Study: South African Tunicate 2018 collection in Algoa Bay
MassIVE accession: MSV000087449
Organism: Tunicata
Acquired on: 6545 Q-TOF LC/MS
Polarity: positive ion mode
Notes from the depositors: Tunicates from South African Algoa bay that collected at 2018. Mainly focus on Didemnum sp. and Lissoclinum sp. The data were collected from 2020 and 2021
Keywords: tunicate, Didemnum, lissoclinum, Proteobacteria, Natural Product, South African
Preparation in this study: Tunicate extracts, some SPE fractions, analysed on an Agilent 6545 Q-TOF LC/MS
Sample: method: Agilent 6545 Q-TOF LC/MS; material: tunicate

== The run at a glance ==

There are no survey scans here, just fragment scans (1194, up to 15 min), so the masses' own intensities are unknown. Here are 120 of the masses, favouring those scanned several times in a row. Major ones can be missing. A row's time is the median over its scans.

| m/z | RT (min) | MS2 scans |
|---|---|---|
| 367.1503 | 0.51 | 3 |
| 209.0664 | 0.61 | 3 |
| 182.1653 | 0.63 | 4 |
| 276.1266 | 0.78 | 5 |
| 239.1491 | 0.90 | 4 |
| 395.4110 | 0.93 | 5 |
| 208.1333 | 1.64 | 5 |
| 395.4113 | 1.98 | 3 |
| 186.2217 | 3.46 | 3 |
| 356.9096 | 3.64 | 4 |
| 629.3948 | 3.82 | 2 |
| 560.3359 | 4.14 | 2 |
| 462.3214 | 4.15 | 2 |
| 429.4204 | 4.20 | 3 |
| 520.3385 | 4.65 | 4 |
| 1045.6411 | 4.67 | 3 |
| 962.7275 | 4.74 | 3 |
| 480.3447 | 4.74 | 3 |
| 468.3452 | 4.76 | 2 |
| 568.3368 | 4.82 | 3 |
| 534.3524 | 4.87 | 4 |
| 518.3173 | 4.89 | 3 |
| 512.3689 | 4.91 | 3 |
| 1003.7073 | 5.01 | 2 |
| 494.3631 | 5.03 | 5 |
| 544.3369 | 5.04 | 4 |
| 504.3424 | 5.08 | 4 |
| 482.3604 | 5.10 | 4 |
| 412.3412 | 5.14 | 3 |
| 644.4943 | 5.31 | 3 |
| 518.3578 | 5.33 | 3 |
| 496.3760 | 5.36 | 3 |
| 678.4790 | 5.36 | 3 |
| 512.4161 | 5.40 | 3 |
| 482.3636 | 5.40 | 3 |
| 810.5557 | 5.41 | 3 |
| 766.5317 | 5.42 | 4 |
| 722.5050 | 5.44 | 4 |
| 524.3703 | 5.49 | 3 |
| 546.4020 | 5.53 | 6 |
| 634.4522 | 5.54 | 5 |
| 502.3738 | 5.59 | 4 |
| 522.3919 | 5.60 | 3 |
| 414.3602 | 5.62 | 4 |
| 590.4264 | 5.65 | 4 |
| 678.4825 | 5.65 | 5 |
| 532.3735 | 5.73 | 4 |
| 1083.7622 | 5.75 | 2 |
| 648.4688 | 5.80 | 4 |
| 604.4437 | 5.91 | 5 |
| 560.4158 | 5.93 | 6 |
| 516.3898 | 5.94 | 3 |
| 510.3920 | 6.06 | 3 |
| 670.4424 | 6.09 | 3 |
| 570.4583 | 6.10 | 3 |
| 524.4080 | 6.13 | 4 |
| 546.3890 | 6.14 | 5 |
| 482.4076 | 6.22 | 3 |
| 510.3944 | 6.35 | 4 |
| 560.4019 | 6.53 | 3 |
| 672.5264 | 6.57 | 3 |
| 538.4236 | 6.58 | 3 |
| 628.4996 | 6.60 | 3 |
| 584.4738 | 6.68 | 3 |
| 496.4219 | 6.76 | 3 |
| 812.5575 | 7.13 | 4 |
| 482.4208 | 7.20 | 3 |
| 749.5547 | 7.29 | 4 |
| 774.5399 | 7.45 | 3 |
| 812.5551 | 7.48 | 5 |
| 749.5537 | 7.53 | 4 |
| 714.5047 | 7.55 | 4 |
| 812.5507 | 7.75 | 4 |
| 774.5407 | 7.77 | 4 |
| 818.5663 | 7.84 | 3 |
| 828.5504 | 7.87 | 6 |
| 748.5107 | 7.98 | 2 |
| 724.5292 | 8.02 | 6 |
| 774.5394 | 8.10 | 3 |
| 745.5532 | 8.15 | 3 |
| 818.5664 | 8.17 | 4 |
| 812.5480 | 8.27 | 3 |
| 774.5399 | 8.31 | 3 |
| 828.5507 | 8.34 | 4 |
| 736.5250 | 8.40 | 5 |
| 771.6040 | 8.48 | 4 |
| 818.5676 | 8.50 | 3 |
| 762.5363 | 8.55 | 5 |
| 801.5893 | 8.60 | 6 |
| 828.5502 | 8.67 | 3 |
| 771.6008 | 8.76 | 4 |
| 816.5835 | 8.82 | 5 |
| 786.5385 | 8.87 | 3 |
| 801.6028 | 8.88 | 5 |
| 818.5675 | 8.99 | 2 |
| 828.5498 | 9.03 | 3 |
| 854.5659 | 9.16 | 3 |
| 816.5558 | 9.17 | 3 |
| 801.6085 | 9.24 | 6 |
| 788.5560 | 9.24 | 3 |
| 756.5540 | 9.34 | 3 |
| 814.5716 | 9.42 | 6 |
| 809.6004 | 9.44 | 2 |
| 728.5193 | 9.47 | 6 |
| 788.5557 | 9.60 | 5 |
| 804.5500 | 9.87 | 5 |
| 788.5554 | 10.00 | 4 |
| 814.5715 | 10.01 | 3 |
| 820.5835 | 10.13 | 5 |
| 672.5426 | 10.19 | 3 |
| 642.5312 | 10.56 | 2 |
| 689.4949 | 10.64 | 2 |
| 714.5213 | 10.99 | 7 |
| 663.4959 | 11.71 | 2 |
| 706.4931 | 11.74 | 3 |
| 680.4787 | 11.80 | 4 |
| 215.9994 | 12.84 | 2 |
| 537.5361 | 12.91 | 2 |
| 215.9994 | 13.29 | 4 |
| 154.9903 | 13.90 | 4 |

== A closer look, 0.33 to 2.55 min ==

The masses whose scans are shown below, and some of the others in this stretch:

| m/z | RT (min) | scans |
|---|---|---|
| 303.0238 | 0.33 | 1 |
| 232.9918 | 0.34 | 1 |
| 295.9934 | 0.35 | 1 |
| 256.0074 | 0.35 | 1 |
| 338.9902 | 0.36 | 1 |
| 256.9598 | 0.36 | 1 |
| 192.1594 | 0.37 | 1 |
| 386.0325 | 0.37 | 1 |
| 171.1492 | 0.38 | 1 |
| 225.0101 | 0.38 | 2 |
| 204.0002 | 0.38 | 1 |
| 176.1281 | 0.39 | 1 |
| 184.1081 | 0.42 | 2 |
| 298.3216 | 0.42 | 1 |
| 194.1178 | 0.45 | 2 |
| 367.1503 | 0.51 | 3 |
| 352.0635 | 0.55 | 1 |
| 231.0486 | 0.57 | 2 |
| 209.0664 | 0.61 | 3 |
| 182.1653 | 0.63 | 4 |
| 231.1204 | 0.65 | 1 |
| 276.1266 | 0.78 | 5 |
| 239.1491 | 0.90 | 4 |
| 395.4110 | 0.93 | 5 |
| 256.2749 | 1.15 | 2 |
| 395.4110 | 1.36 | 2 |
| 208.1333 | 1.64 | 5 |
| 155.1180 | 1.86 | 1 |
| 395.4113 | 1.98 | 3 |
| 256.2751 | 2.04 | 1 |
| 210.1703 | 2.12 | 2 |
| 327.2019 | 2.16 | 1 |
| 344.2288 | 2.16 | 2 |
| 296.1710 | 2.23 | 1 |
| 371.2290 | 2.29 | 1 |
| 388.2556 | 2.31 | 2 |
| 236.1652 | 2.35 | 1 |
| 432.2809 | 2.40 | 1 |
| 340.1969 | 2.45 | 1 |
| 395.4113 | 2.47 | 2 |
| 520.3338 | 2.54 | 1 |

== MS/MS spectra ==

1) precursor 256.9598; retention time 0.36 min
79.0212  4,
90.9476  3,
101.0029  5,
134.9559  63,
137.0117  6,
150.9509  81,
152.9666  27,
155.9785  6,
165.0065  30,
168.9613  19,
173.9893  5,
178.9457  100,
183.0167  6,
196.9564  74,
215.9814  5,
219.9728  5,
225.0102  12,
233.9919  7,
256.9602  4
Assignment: Likely inorganic or metal-containing ion. (p = 0.80)

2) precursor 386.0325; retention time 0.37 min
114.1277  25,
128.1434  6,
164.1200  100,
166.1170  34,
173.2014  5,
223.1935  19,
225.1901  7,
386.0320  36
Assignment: Small ions: 173.2014 C10H25N2+, 128.1434 C8H18N+, 114.1277 C7H16N+.

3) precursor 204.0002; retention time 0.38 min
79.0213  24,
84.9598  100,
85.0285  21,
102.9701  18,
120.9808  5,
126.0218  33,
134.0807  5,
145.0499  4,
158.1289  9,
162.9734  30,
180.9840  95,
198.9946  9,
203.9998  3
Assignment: Likely inorganic or metal-containing ion. (p = 0.80)

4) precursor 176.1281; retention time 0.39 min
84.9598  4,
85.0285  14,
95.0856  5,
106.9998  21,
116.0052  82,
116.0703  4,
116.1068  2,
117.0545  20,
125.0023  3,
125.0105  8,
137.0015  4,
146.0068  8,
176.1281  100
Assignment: The ion is C8H18NO3+.

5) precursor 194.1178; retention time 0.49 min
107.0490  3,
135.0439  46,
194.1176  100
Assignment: The ion is C11H16NO2+. (p = 0.99).
Assigned peaks:
- 194.1176 precursor
- 135.0439 C8H7O2+ (loss of C3H9N)
- 107.0490 C7H7O+ (loss of C4H9NO)

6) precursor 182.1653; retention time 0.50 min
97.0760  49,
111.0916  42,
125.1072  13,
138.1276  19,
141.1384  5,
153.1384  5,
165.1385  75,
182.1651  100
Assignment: Likely formula C10H19N3 ([M+H]+, ion C10H20N3+). (p = 0.81).
Assigned peaks:
- 182.1651 precursor
- 165.1385 C10H17N2+ (loss of NH3)
- 153.1384 C9H17N2+ (loss of CH3N)
- 141.1384 C8H17N2+ (loss of C2H3N)
- 138.1276 C9H16N+ (loss of CH4N2)
- 125.1072 C7H13N2+ (loss of C3H7N)
- 111.0916 C6H11N2+ (loss of C4H9N)
- 97.0760 C5H9N2+ (loss of C5H11N)

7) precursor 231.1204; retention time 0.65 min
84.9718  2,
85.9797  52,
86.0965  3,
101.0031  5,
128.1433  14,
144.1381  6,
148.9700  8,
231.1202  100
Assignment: Tentative composition C9H20NaO5+. Another ion of the same compound would help confirm this.

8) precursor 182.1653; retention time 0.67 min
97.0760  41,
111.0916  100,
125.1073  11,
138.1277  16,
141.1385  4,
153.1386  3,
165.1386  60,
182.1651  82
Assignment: Likely formula C10H19N3 ([M+H]+, ion C10H20N3+). (p = 0.81).
Assigned peaks:
- 182.1651 precursor
- 165.1386 C10H17N2+ (loss of NH3)
- 138.1277 C9H16N+ (loss of CH4N2)
- 125.1073 C7H13N2+ (loss of C3H7N)
- 111.0916 C6H11N2+ (loss of C4H9N)
- 97.0760 C5H9N2+ (loss of C5H11N)

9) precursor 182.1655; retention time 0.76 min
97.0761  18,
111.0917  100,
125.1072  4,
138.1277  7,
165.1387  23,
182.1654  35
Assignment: Likely formula C10H19N3 ([M+H]+, ion C10H20N3+). (p = 0.81).
Assigned peaks:
- 182.1654 precursor
- 165.1387 C10H17N2+ (loss of NH3)
- 138.1277 C9H16N+ (loss of CH4N2)
- 125.1072 C7H13N2+ (loss of C3H7N)
- 111.0917 C6H11N2+ (loss of C4H9N)
- 97.0761 C5H9N2+ (loss of C5H11N)

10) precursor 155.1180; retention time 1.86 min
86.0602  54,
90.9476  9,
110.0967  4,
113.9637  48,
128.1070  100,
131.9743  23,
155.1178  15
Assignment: Likely formula C8H14N2O ([M+H]+, ion C8H15N2O+). (p = 0.90).
Candidates for C8H14N2O [M+H]+, with the chance of each:
- 4-propan-2-ylmorpholine-3-carbonitrile, CC(C)N1CCOCC1C#N: 14%
- 2-methyl-2-morpholin-4-ylpropanenitrile, CC(C)(C#N)N1CCOCC1: 3%
- other: 83%
Assigned peaks:
- 155.1178 precursor
- 128.1070 C7H14NO+ (loss of HCN)
- 110.0967 C7H12N+ (loss of CH3NO)
- 86.0602 C4H8NO+ (loss of C4H7N)

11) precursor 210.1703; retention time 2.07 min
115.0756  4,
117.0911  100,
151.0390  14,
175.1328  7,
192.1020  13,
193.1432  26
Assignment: Likely formula C9H20O4 ([M+NH4]+, ion C9H24NO4+). (p = 0.97). Likely class: Organooxygen compounds.
Candidates for C9H20O4 [M+NH4]+, with the chance of each:
- 1-[2-(2-hydroxypropoxy)propoxy]propan-2-ol, CC(O)COCC(C)OCC(C)O: 12%
- 3-[3-(3-hydroxypropoxy)propoxy]propan-1-ol, OCCCOCCCOCCCO: 8%
- other: 80%
Assigned peaks:
- 193.1432 C9H21O4+ (loss of NH3)
- 175.1328 C9H19O3+ (loss of H2O + NH3)
- 117.0911 C6H13O2+

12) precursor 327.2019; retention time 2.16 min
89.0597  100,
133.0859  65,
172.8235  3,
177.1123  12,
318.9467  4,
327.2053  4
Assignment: [M+H]+ of C14H30O8: heptaethylene glycol, OCCOCCOCCOCCOCCOCCOCCO. (p = 0.97). Likely class: Organooxygen compounds.
Candidates for C14H30O8 [M+H]+, with the chance of each:
- heptaethylene glycol, OCCOCCOCCOCCOCCOCCOCCO: 97%
- other: 3%
Assigned peaks:
- 177.1123 C8H17O4+ (*CCOCCOCCOCCO)
- 133.0859 C6H13O3+ (*CCOCCOCCO)
- 89.0597 C4H9O2+ (*CCOCCO)

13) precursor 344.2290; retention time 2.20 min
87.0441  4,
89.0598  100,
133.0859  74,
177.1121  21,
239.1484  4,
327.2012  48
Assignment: Appears at about the same time as scan 12, and together they fit one molecule, C14H30O8, as [M+H]+ there and [M+NH4]+ here. [M+NH4]+ of C14H30O8: heptaethylene glycol, OCCOCCOCCOCCOCCOCCOCCO. (p = 0.96). Likely class: Organooxygen compounds.
Candidates for C14H30O8 [M+NH4]+, with the chance of each:
- heptaethylene glycol, OCCOCCOCCOCCOCCOCCOCCO: 96%
- other: 4%
Assigned peaks:
- 327.2012 C14H31O8+ (loss of NH3)
- 177.1121 C8H17O4+ (*CCOCCOCCOCCO)
- 133.0859 C6H13O3+ (*CCOCCOCCO)
- 89.0598 C4H9O2+ (*CCOCCO)

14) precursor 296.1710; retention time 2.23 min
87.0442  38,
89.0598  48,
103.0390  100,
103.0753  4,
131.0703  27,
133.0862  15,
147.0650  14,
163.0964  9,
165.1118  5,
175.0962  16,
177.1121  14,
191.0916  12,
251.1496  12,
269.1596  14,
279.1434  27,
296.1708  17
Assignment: [M+NH4]+ of C12H22O7; best candidate, uncertain: 1,4,7,10,13,16-hexaoxacyclooctadecan-2-one, O=C1COCCOCCOCCOCCOCCO1. (p = 0.66).
Candidates for C12H22O7 [M+NH4]+, with the chance of each:
- 1,4,7,10,13,16-hexaoxacyclooctadecan-2-one, O=C1COCCOCCOCCOCCOCCO1: 66%
- other: 34%
Assigned peaks:
- 296.1708 precursor
- 279.1434 C12H23O7+ (loss of NH3)
- 269.1596 C11H25O7+ (loss of HCN)
- 251.1496 C11H23O6+ (loss of CH3NO)
- 191.0916 C8H15O5+ (loss of C4H11NO2)
- 177.1121 C8H17O4+ (loss of C4H9NO3)
- 175.0962 C8H15O4+ (loss of C4H11NO3)
- 165.1118 C7H17O4+ (loss of C5H9NO3)
- 163.0964 C7H15O4+ (loss of C5H11NO3)
- 147.0650 C6H11O4+ (loss of C6H15NO3)
- 133.0862 C6H13O3+ (loss of C6H13NO4)
- 131.0703 C6H11O3+ (loss of C6H15NO4)
- 103.0753 C5H11O2+ (loss of C7H15NO5)
- 103.0390 C4H7O3+ (loss of C8H19NO4)
- 89.0598 C4H9O2+
- 87.0442 C4H7O2+

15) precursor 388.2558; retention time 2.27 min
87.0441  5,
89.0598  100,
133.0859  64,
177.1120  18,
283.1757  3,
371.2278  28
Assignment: [M+NH4]+ of C16H34O9: Octaethylene glycol, OCCOCCOCCOCCOCCOCCOCCOCCO. (p = 0.91). Likely class: Organooxygen compounds.
Candidates for C16H34O9 [M+NH4]+, with the chance of each:
- Octaethylene glycol, OCCOCCOCCOCCOCCOCCOCCOCCO: 91%
- other: 9%
Assigned peaks:
- 371.2278 C16H35O9+ (loss of NH3)
- 177.1120 C8H17O4+ (*CCOCCOCCOCCO)
- 133.0859 C6H13O3+ (*CCOCCOCCO)
- 89.0598 C4H9O2+ (*CCOCCO)
- 87.0441 C4H7O2+

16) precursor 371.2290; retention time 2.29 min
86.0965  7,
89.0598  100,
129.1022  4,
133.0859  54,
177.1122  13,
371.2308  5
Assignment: Elutes with scan 15, and together they fit one molecule, C16H34O9, as [M+NH4]+ there and [M+H]+ here. [M+H]+ of C16H34O9: Octaethylene glycol, OCCOCCOCCOCCOCCOCCOCCOCCO. (p = 0.91). Likely class: Organooxygen compounds.
Candidates for C16H34O9 [M+H]+, with the chance of each:
- Octaethylene glycol, OCCOCCOCCOCCOCCOCCOCCOCCO: 91%
- other: 9%
Assigned peaks:
- 371.2308 precursor
- 177.1122 C8H17O4+ (*CCOCCOCCOCCO)
- 133.0859 C6H13O3+ (*CCOCCOCCO)
- 89.0598 C4H9O2+ (*CCOCCO)

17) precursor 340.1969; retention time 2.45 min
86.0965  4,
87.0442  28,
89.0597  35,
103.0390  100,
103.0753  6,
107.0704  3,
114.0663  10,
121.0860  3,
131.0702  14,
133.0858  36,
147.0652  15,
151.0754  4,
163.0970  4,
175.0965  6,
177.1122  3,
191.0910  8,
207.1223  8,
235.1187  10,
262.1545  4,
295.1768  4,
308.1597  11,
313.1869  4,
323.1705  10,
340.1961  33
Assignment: [M+NH4]+ of C14H26O8; best candidate, uncertain: 1,4,7,10,13,16,19-heptaoxacyclohenicosan-2-one, O=C1COCCOCCOCCOCCOCCOCCO1. (p = 0.63).
Candidates for C14H26O8 [M+NH4]+, with the chance of each:
- 1,4,7,10,13,16,19-heptaoxacyclohenicosan-2-one, O=C1COCCOCCOCCOCCOCCOCCO1: 63%
- other: 37%
Assigned peaks:
- 340.1961 precursor
- 323.1705 C14H27O8+ (loss of NH3)
- 295.1768 C13H27O7+ (loss of CH3NO)
- 235.1187 C10H19O6+ (loss of C4H11NO2)
- 207.1223 C9H19O5+ (loss of C5H11NO3)
- 191.0910 C8H15O5+ (loss of C6H15NO3)
- 175.0965 C8H15O4+ (loss of C6H15NO4)
- 163.0970 C7H15O4+ (loss of C7H15NO4)
- 147.0652 C6H11O4+ (loss of C8H19NO4)
- 133.0858 C6H13O3+
- 131.0702 C6H11O3+
- 103.0753 C5H11O2+
- 103.0390 C4H7O3+
- 89.0597 C4H9O2+
- 87.0442 C4H7O2+

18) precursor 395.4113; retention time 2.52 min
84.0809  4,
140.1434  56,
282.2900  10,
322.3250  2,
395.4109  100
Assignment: Likely HALS: 61260-55-7, CC1(C)CC(NCCCCCCNC2CC(C)(C)NC(C)(C)C2)CC(C)(C)N1 (C24H50N4, [M+H]+). (p = 0.73).
Candidates for C24H50N4 [M+H]+, with the chance of each:
- HALS: 61260-55-7, CC1(C)CC(NCCCCCCNC2CC(C)(C)NC(C)(C)C2)CC(C)(C)N1: 73%
- CC1NC(C)(C)CC(NCCCCCCNC2CC(C)(C)NC(C)C2C)C1C: 5%
- other: 22%
Assigned peaks:
- 395.4109 precursor
- 282.2900 C17H36N3+ (loss of C7H15N)
- 140.1434 C9H18N+ (*C1CC(C)(C)NC(C)(C)C1)
- 84.0809 C5H10N+ tetrahydropyridinium (piperidine type)

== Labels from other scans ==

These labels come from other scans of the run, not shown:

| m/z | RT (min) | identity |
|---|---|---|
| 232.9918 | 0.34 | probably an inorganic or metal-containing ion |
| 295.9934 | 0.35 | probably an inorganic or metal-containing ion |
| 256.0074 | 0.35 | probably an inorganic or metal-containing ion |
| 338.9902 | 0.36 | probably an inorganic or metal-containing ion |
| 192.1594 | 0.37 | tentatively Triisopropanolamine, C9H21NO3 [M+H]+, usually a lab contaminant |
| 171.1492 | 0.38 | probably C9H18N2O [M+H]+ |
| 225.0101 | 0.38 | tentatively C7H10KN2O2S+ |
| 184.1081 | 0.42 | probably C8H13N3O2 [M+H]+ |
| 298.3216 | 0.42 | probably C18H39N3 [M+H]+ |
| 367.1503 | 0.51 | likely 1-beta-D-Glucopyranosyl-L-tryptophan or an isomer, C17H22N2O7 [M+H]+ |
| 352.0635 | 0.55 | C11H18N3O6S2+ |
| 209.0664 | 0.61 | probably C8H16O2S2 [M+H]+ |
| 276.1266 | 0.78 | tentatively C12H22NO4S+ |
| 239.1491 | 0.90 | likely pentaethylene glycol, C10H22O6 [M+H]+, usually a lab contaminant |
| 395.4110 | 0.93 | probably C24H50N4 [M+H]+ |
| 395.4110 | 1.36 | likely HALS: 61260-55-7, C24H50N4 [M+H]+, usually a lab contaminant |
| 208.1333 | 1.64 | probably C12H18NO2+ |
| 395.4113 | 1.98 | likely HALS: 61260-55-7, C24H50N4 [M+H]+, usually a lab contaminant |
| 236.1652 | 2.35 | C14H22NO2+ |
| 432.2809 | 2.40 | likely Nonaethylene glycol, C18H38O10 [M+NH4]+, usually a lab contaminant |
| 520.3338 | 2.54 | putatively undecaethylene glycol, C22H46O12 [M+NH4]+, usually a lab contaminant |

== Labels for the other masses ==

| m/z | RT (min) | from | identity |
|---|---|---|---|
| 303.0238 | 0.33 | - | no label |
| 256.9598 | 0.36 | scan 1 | probably an inorganic or metal-containing ion |
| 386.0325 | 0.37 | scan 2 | no label |
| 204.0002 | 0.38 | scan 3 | probably an inorganic or metal-containing ion |
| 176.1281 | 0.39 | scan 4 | probably C8H18NO3+ |
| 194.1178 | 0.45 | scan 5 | C11H16NO2+ |
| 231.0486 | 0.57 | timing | probably [M+Na]+ of the molecule that gives 209.0664 (C8H16O2S2) |
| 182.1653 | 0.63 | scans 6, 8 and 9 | probably C10H19N3 [M+H]+ |
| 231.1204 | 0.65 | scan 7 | tentatively C9H20NaO5+ |
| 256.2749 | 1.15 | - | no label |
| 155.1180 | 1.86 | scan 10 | probably C8H14N2O [M+H]+ |
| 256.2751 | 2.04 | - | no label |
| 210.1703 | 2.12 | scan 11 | probably C9H20O4 [M+NH4]+ |
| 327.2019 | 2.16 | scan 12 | heptaethylene glycol, C14H30O8 [M+H]+, usually a lab contaminant |
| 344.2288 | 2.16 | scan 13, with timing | probably [M+NH4]+ of the molecule that gives 327.2019 (heptaethylene glycol), usually a lab contaminant |
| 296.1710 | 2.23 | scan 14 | tentatively 1,4,7,10,13,16-hexaoxacyclooctadecan-2-one, C12H22O7 [M+NH4]+, usually a lab contaminant |
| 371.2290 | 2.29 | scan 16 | Octaethylene glycol, C16H34O9 [M+H]+, usually a lab contaminant |
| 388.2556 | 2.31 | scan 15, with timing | probably [M+NH4]+ of the molecule that gives 371.2290 (Octaethylene glycol), usually a lab contaminant |
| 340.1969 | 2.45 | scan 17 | tentatively 1,4,7,10,13,16,19-heptaoxacyclohenicosan-2-one, C14H26O8 [M+NH4]+, usually a lab contaminant |
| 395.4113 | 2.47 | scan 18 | likely HALS: 61260-55-7, C24H50N4 [M+H]+, usually a lab contaminant |

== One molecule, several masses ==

- At 0.61 min, 2 masses probably come from one molecule, C8H16O2S2: 209.0664 [M+H]+ and 231.0486 [M+Na]+.
- At 2.16 min, 2 masses probably come from one molecule, heptaethylene glycol (C14H30O8), usually a lab contaminant: 327.2019 [M+H]+ and 344.2288 [M+NH4]+.
- At 2.29 min, 2 masses probably come from one molecule, Octaethylene glycol (C16H34O9), usually a lab contaminant: 371.2290 [M+H]+ and 388.2556 [M+NH4]+.